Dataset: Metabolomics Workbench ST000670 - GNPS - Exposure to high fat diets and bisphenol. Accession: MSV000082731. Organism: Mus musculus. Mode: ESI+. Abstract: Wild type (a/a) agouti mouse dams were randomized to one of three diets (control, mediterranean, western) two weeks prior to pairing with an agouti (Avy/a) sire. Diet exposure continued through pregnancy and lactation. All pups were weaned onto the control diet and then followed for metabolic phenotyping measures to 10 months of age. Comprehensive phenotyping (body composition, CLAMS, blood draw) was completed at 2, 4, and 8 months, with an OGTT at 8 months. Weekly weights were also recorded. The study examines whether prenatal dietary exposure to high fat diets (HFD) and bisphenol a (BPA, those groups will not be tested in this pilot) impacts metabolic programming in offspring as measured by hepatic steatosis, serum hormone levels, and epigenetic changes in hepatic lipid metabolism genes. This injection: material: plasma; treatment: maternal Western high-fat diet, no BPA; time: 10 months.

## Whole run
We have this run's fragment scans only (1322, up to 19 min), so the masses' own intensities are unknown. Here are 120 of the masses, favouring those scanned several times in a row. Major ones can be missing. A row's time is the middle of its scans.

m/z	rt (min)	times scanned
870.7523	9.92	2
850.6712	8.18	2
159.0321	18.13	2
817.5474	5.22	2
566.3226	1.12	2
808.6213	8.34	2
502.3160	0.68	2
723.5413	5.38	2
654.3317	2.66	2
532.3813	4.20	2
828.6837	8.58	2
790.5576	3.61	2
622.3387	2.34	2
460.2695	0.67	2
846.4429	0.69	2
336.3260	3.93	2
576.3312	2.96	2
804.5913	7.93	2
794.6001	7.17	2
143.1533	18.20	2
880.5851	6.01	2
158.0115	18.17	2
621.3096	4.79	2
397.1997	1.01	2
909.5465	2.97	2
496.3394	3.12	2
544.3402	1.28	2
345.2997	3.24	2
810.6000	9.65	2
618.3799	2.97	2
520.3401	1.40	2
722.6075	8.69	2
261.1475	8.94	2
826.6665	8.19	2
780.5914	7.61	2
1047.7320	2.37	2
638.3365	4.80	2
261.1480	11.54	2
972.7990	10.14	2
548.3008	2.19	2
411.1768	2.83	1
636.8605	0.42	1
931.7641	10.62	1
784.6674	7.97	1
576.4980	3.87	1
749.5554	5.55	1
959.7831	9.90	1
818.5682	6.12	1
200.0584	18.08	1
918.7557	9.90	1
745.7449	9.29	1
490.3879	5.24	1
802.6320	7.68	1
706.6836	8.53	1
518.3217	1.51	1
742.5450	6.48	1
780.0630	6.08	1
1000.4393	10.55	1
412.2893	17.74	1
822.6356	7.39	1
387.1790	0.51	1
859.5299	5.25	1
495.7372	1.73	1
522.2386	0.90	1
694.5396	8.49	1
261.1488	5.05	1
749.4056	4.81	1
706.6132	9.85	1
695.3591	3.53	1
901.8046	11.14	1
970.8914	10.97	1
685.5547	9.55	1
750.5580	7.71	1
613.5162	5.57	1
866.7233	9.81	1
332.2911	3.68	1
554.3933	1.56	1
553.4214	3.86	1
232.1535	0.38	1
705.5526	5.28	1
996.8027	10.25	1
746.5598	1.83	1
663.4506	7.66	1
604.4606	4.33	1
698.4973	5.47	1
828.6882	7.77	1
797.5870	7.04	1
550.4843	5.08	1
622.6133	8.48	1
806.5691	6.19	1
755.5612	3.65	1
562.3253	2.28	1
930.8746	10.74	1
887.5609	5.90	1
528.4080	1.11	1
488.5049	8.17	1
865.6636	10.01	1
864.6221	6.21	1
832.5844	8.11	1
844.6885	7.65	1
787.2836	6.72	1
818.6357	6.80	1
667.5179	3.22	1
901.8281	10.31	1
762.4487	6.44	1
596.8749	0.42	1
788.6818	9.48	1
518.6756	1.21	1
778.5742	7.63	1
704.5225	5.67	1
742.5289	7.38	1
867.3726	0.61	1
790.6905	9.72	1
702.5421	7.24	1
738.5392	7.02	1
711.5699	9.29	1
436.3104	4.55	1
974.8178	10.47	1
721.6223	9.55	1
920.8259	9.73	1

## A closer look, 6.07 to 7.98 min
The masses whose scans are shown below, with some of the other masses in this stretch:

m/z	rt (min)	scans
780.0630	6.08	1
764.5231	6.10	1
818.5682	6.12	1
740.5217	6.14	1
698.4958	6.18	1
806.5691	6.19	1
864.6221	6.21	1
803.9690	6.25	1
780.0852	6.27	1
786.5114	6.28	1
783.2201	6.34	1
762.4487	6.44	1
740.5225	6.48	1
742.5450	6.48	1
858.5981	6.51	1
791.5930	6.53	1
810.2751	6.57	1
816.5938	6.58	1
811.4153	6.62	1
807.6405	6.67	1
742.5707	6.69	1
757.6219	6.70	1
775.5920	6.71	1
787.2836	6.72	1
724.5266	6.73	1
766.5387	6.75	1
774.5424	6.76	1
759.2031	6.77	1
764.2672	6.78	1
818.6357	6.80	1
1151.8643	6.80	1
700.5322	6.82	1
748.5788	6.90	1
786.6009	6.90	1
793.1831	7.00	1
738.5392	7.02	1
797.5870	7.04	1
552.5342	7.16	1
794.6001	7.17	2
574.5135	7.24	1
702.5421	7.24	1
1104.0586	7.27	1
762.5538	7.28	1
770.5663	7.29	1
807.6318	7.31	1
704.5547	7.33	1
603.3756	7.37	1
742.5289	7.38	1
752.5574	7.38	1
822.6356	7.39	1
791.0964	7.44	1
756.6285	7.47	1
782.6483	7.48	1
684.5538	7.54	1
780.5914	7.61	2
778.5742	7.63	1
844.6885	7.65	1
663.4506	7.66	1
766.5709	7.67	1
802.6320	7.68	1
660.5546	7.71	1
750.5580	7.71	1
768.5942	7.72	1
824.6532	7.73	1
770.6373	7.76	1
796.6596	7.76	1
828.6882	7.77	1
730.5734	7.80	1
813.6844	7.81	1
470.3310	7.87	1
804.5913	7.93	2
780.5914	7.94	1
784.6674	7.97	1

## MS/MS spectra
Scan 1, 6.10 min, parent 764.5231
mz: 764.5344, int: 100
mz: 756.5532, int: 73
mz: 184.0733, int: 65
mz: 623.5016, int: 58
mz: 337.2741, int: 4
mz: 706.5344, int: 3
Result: Ion formula C43H75NO8P+; adduct and structure open. Likely class: Glycerophospholipids.
Peaks: 623.5016: C41H67O4+ (C2H8NO4P lost); 337.2741: C21H37O3+; 184.0733: C5H15NO4P+

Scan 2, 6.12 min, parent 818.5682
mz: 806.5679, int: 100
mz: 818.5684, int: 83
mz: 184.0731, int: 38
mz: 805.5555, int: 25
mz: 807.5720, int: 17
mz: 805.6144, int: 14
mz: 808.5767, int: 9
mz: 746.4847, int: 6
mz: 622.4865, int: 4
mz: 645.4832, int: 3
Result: Tentative composition C47H81NO8P+.
Peaks: 818.5684: C47H81NO8P+ precursor; 805.5555: C46H80NO8P+•; 184.0731: C5H15NO4P+

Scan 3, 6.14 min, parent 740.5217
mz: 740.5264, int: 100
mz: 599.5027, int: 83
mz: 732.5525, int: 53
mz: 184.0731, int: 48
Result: Ion formula C41H75NO8P+; adduct and structure open. Likely class: Glycerophospholipids.
Peaks: 740.5264: C41H75NO8P+ precursor; 599.5027: C39H67O4+ (C2H8NO4P lost); 184.0731: C5H15NO4P+

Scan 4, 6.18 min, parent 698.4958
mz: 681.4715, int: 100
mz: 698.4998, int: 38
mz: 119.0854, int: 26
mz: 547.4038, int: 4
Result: Tentative composition C42H68NO7+.
Peaks: 698.4998: C42H68NO7+ precursor; 681.4715: C42H65O7+ (NH3 lost); 119.0854: C9H11+
Ranked candidates for C42H64O7 [M+NH4]+: CCCCCCCCCCCCCCCCCC(=O)OCC(O)C1OC(c2ccc(C)c(C)c2)OC2COC(c3ccc(C)c(C)c3)OC21, p=0.14; something else, p=0.86

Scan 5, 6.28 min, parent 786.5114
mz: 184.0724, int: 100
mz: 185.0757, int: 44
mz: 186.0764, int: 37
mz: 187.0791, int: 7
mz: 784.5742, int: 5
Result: The ion is best explained as C45H73NO8P+.
Peaks: 186.0764: C8H12NO4+; 184.0724: C5H15NO4P+

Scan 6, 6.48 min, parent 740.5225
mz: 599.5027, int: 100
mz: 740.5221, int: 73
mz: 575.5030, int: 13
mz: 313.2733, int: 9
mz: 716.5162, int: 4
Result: Ion formula C41H75NO8P+; adduct and structure open. Likely class: Glycerophospholipids.
Peaks: 740.5221: C41H75NO8P+ precursor; 599.5027: C39H67O4+ (C2H8NO4P lost); 575.5030: C37H67O4+ (C4H8NO4P lost); 313.2733: C19H37O3+

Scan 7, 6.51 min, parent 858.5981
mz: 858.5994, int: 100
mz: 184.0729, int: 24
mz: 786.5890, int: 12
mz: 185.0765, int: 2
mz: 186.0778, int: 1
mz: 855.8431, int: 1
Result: Level 3: PC 42:8 | C50H84NO8P | [M+H]+. Only the total of carbons and double bonds is known.
Peaks: 858.5994: C50H85NO8P+ precursor; 184.0729: C5H15NO4P+

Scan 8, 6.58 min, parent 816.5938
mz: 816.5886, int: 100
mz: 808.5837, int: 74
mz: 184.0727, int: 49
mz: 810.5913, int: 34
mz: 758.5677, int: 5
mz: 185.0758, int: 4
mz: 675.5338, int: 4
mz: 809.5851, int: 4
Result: Level 3: PC O-40:8 | C48H82NO7P | [M+H]+. Sum composition; the individual chains are not resolved.
Peaks: 816.5886: C48H83NO7P+ precursor; 184.0727: C5H15NO4P+

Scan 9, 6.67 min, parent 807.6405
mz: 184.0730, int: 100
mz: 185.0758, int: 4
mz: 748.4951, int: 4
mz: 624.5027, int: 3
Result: A weak lead: SM 42:5;O2, C47H87N2O6P, [M+H]+.
Peaks: 184.0730: C5H15NO4P+

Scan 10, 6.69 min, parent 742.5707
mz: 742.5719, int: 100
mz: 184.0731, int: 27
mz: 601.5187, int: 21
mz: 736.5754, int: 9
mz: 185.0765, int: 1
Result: Lipid: PC O-34:3 (C42H80NO7P, [M+H]+). Only the total of carbons and double bonds is known.
Peaks: 742.5719: C42H81NO7P+ precursor; 601.5187: C39H69O4+; 184.0731: C5H15NO4P+

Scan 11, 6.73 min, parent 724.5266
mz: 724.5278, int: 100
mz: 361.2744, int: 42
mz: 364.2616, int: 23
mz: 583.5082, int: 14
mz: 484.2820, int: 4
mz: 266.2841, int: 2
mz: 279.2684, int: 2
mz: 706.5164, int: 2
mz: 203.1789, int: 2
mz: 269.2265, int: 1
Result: A weak lead: PE O-36:5, C41H74NO7P, [M+H]+.
Peaks: 724.5278: C41H75NO7P+ precursor; 583.5082: C39H67O3+ (C2H8NO4P lost); 484.2820: C25H43NO6P+; 361.2744: C23H37O3+; 279.2684: C19H35O+; 266.2841: C18H36N+

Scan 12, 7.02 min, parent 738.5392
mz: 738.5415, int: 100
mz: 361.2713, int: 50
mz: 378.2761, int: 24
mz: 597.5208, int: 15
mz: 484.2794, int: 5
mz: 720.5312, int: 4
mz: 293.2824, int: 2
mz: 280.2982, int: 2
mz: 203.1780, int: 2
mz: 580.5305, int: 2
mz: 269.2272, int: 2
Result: Ion formula C42H77NO7P+; adduct and structure open. Likely class: Glycerophospholipids.
Peaks: 738.5415: C42H77NO7P+ precursor; 720.5312: C42H75NO6P+ (H2O lost); 597.5208: C40H69O3+ (C2H8NO4P lost); 484.2794: C25H43NO6P+; 361.2713: C23H37O3+; 293.2824: C20H37O+; 280.2982: C19H38N+

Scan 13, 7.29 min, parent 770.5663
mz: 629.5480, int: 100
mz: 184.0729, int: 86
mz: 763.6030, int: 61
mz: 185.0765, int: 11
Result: Ion formula C43H81NO8P+; adduct and structure open. Likely class: Glycerophospholipids.
Peaks: 629.5480: C41H73O4+ (C2H8NO4P lost); 184.0729: C5H15NO4P+

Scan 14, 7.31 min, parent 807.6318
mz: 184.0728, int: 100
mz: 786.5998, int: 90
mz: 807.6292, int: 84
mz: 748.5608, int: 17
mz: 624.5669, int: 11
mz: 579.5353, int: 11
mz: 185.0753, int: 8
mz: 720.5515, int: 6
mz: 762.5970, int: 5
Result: Ion formula C45H89N2NaO6P+; adduct and structure open. Likely class: Sphingolipids.
Peaks: 807.6292: C45H89N2NaO6P+ precursor; 748.5608: C42H80NNaO6P+ (C3H9N lost)

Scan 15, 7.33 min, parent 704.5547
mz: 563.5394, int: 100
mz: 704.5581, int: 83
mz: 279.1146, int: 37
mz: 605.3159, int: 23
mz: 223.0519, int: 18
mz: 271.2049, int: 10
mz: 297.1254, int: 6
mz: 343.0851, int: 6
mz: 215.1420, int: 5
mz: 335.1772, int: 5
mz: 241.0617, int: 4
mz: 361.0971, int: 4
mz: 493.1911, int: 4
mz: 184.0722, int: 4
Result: Tentative composition C39H79NO7P+. This scan alone may not settle the call.
Peaks: 704.5581: C39H79NO7P+ precursor; 563.5394: C37H71O3+ (C2H8NO4P lost); 271.2049: C19H27O+; 241.0617: C11H14O4P+; 223.0519: C11H12O3P+; 215.1420: C15H19O+

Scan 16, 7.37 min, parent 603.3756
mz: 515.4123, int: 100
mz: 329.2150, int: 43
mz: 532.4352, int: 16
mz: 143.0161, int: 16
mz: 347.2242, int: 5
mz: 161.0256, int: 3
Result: Formula candidates: C32H59O6S2+, score 0.82. The first would be C32H58O6S2 as [M+H]+. Assuming C32H59O6S2+: assigned ions: 515.4123 C30H59O4S+, 347.2242 C18H35O4S+, 329.2150 C18H33O3S+, 143.0161 C6H7O2S+. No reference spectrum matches.

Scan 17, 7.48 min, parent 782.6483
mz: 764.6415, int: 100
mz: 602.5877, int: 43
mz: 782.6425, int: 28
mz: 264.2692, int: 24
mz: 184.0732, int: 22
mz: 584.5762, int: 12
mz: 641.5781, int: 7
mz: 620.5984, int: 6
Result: Likely formula C46H87NO8 ([M+H]+, ion C46H88NO8+). Likely class: Sphingolipids.
Peaks: 782.6425: C46H88NO8+ precursor; 764.6415: C46H86NO7+ (H2O lost); 620.5984: C40H78NO3+ (C6H10O5 lost); 602.5877: C40H76NO2+ (C6H12O6 lost); 584.5762: C40H74NO+ (C6H14O7 lost); 264.2692: C18H34N+

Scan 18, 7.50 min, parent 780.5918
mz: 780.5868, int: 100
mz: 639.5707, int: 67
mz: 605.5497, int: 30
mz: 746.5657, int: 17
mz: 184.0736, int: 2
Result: Ion formula C45H83NO7P+; adduct and structure open. Likely class: Glycerophospholipids.
Peaks: 780.5868: C45H83NO7P+ precursor; 639.5707: C43H75O3+ (C2H8NO4P lost); 605.5497: C39H73O4+ (C6H10NO3P lost)

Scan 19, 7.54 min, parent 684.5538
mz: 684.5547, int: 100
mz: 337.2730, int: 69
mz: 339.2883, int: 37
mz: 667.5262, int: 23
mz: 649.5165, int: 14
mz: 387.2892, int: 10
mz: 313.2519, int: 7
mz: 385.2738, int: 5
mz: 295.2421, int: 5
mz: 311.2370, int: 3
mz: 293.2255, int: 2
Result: Lipid: DG 40:7 (C43H70O5, [M+NH4]+). Only the total of carbons and double bonds is known.
Peaks: 684.5547: C43H74NO5+ precursor; 667.5262: C43H71O5+ (NH3 lost); 649.5165: C43H69O4+ (H2O + NH3 lost); 387.2892: C25H39O3+; 385.2738: C25H37O3+; 339.2883: C21H39O3+; 337.2730: C21H37O3+; 313.2519: C22H33O+; 311.2370: C22H31O+; 295.2421: C22H31+

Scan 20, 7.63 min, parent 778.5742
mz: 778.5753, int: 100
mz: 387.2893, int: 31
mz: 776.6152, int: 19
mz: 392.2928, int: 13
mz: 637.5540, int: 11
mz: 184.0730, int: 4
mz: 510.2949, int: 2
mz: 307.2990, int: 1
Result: Ion formula C45H81NO7P+; adduct and structure open. Likely class: Glycerophospholipids.
Peaks: 778.5753: C45H81NO7P+ precursor; 637.5540: C43H73O3+ (C2H8NO4P lost); 510.2949: C27H45NO6P+; 387.2893: C25H39O3+; 184.0730: C5H15NO4P+

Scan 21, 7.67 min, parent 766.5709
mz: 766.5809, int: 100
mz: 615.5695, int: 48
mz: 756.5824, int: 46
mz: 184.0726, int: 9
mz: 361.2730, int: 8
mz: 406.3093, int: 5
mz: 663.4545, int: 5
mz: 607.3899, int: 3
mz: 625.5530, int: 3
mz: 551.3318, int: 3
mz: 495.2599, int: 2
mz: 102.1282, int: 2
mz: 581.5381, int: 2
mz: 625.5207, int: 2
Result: Tentative composition C44H81NO7P+. This scan alone may not settle the call.
Peaks: 766.5809: C44H81NO7P+ precursor; 625.5530: C42H73O3+ (C2H8NO4P lost); 615.5695: C41H75O3+ (C3H6NO4P lost); 361.2730: C23H37O3+; 184.0726: C5H15NO4P+

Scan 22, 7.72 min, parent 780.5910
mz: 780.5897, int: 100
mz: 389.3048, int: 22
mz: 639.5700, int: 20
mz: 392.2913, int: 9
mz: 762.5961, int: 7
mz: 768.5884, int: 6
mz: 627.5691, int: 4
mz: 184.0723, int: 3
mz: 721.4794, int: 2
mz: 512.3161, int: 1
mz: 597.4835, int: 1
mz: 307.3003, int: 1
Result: Ion formula C45H83NO7P+; adduct and structure open. Likely class: Glycerophospholipids.
Peaks: 780.5897: C45H83NO7P+ precursor; 639.5700: C43H75O3+ (C2H8NO4P lost); 627.5691: C42H75O3+ (C3H8NO4P lost); 512.3161: C27H47NO6P+; 392.2913: C20H43NO4P+; 389.3048: C25H41O3+; 184.0723: C5H15NO4P+

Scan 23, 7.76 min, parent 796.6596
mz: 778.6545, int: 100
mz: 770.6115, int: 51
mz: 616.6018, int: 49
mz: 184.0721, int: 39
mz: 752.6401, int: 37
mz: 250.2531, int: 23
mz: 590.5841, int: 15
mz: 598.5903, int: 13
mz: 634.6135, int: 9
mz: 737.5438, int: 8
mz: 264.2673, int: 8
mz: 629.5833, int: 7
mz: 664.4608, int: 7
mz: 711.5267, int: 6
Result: Tentative composition C47H91NO6P+. This ion alone may not settle the call.
Peaks: 634.6135: C41H80NO3+ (C6H11O3P lost); 629.5833: C42H77O3+ (C5H14NO3P lost); 616.6018: C41H78NO2+ (C6H13O4P lost); 598.5903: C41H76NO+ (C6H15O5P lost); 590.5841: C39H76NO2+; 264.2673: C18H34N+; 250.2531: C17H32N+; 184.0721: C5H15NO4P+

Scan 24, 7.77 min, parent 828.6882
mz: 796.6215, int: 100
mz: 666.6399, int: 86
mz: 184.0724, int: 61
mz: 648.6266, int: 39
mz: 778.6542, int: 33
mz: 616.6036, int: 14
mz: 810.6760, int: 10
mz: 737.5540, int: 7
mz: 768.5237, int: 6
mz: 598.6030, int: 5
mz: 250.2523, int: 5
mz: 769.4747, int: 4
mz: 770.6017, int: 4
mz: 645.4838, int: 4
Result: Lipid: PC O-40:2 (C48H94NO7P, [M+H]+). Sum composition; the individual chains are not resolved.
Peaks: 810.6760: C48H93NO6P+ (H2O lost); 666.6399: C42H84NO4+ (C6H11O3P lost); 648.6266: C42H82NO3+ (C6H13O4P lost); 616.6036: C41H78NO2+; 250.2523: C17H32N+; 184.0724: C5H15NO4P+

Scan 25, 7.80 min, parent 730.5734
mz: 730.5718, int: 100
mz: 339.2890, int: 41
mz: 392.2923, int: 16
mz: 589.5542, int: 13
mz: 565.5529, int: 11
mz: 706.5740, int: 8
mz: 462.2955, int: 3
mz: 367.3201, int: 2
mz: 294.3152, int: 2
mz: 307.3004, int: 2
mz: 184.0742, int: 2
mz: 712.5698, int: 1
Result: Ion formula C41H81NO7P+; adduct and structure open. Likely class: Glycerophospholipids.
Peaks: 730.5718: C41H81NO7P+ precursor; 589.5542: C39H73O3+ (C2H8NO4P lost); 565.5529: C37H73O3+ (C4H8NO4P lost); 462.2955: C23H45NO6P+; 367.3201: C23H43O3+; 339.2890: C21H39O3+; 307.3004: C21H39O+; 294.3152: C20H40N+

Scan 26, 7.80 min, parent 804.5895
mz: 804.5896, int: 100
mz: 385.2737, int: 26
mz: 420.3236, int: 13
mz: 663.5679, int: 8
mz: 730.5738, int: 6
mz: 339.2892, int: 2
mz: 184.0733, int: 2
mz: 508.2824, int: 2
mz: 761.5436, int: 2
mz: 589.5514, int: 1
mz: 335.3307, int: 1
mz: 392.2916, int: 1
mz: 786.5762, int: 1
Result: Ion formula C47H83NO7P+; adduct and structure open. Likely class: Glycerophospholipids.
Peaks: 804.5896: C47H83NO7P+ precursor; 761.5436: C45H78O7P+ (C2H5N lost); 508.2824: C27H43NO6P+; 385.2737: C25H37O3+; 339.2892: C21H39O3+; 184.0733: C5H15NO4P+

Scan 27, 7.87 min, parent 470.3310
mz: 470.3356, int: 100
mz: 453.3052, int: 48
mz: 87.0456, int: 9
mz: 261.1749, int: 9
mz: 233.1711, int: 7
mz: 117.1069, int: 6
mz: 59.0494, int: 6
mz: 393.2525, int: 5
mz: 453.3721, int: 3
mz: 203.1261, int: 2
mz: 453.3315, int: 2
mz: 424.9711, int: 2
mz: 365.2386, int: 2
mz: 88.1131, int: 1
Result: Mass differences fit NH3 to 453.3052. Small ions: 59.0494 C3H7O+. Formula: undetermined. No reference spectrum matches.

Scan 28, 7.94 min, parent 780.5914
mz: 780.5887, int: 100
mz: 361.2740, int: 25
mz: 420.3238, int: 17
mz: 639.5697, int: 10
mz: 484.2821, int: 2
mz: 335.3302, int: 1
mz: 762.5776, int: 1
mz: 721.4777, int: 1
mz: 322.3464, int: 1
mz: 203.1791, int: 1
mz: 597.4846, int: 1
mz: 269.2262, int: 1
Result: Likely formula C45H82NO7P ([M+H]+, ion C45H83NO7P+). Likely class: Glycerophospholipids.
Peaks: 780.5887: C45H83NO7P+ precursor; 762.5776: C45H81NO6P+ (H2O lost); 639.5697: C43H75O3+ (C2H8NO4P lost); 484.2821: C25H43NO6P+; 361.2740: C23H37O3+; 335.3302: C23H43O+; 322.3464: C22H44N+

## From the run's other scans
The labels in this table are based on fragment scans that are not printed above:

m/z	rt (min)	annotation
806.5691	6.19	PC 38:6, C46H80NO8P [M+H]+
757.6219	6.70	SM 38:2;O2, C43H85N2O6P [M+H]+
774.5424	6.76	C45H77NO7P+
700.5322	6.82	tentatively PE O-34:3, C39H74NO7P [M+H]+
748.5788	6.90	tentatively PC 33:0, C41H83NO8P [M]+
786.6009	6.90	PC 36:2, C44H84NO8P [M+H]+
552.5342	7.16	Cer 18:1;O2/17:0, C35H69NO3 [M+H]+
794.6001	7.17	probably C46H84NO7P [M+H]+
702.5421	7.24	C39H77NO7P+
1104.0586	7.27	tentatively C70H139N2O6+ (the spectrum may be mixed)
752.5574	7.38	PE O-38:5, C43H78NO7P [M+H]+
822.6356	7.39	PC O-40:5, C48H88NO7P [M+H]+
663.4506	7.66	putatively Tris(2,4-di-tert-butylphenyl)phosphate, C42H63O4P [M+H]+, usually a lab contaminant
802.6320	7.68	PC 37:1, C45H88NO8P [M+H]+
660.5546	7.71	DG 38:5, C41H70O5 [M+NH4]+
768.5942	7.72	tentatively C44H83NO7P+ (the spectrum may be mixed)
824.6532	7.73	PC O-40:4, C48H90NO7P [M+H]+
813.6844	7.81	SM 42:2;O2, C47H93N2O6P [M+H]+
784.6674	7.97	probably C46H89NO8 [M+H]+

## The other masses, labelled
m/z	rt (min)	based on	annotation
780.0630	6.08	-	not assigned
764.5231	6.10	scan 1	C43H75NO8P+
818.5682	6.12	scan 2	tentatively C47H81NO8P+
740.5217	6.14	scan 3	C41H75NO8P+
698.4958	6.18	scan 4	tentatively C42H68NO7+
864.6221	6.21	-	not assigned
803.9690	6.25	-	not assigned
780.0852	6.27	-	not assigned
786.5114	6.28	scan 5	C45H73NO8P+
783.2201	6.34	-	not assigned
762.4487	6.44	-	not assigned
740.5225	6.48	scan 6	C41H75NO8P+
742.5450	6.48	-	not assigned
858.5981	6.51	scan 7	PC 42:8, C50H84NO8P [M+H]+
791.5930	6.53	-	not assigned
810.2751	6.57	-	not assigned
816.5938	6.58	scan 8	PC O-40:8, C48H82NO7P [M+H]+
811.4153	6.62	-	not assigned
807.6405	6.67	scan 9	tentatively SM 42:5;O2, C47H87N2O6P [M+H]+
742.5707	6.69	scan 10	PC O-34:3, C42H80NO7P [M+H]+
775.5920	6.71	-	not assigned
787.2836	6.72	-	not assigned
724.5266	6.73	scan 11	tentatively PE O-36:5, C41H74NO7P [M+H]+
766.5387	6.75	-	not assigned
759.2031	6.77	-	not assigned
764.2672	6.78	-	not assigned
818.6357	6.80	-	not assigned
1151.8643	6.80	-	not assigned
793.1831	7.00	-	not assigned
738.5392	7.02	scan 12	C42H77NO7P+
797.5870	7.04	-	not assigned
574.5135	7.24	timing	probably [M+Na]+ of the molecule that gives 552.5342 (Cer 18:1;O2/17:0)
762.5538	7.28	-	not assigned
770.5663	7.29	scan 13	C43H81NO8P+
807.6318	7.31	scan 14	C45H89N2NaO6P+
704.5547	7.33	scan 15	tentatively C39H79NO7P+
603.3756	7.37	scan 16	not assigned
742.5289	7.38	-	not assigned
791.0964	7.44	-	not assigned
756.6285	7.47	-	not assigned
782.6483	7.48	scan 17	probably C46H87NO8 [M+H]+
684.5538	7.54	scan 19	DG 40:7, C43H70O5 [M+NH4]+
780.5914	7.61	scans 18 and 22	C45H83NO7P+
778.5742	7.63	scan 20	C45H81NO7P+
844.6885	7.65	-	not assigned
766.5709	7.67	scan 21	tentatively C44H81NO7P+
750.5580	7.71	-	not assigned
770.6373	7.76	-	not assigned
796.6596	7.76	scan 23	tentatively C47H91NO6P+
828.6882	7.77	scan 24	PC O-40:2, C48H94NO7P [M+H]+
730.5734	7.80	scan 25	C41H81NO7P+
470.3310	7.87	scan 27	not assigned
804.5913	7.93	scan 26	C47H83NO7P+
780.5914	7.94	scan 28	probably C45H82NO7P [M+H]+

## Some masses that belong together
- At 7.16 min, 2 masses probably come from one molecule, Cer 18:1;O2/17:0 (C35H69NO3): 552.5342 [M+H]+ and 574.5135 [M+Na]+.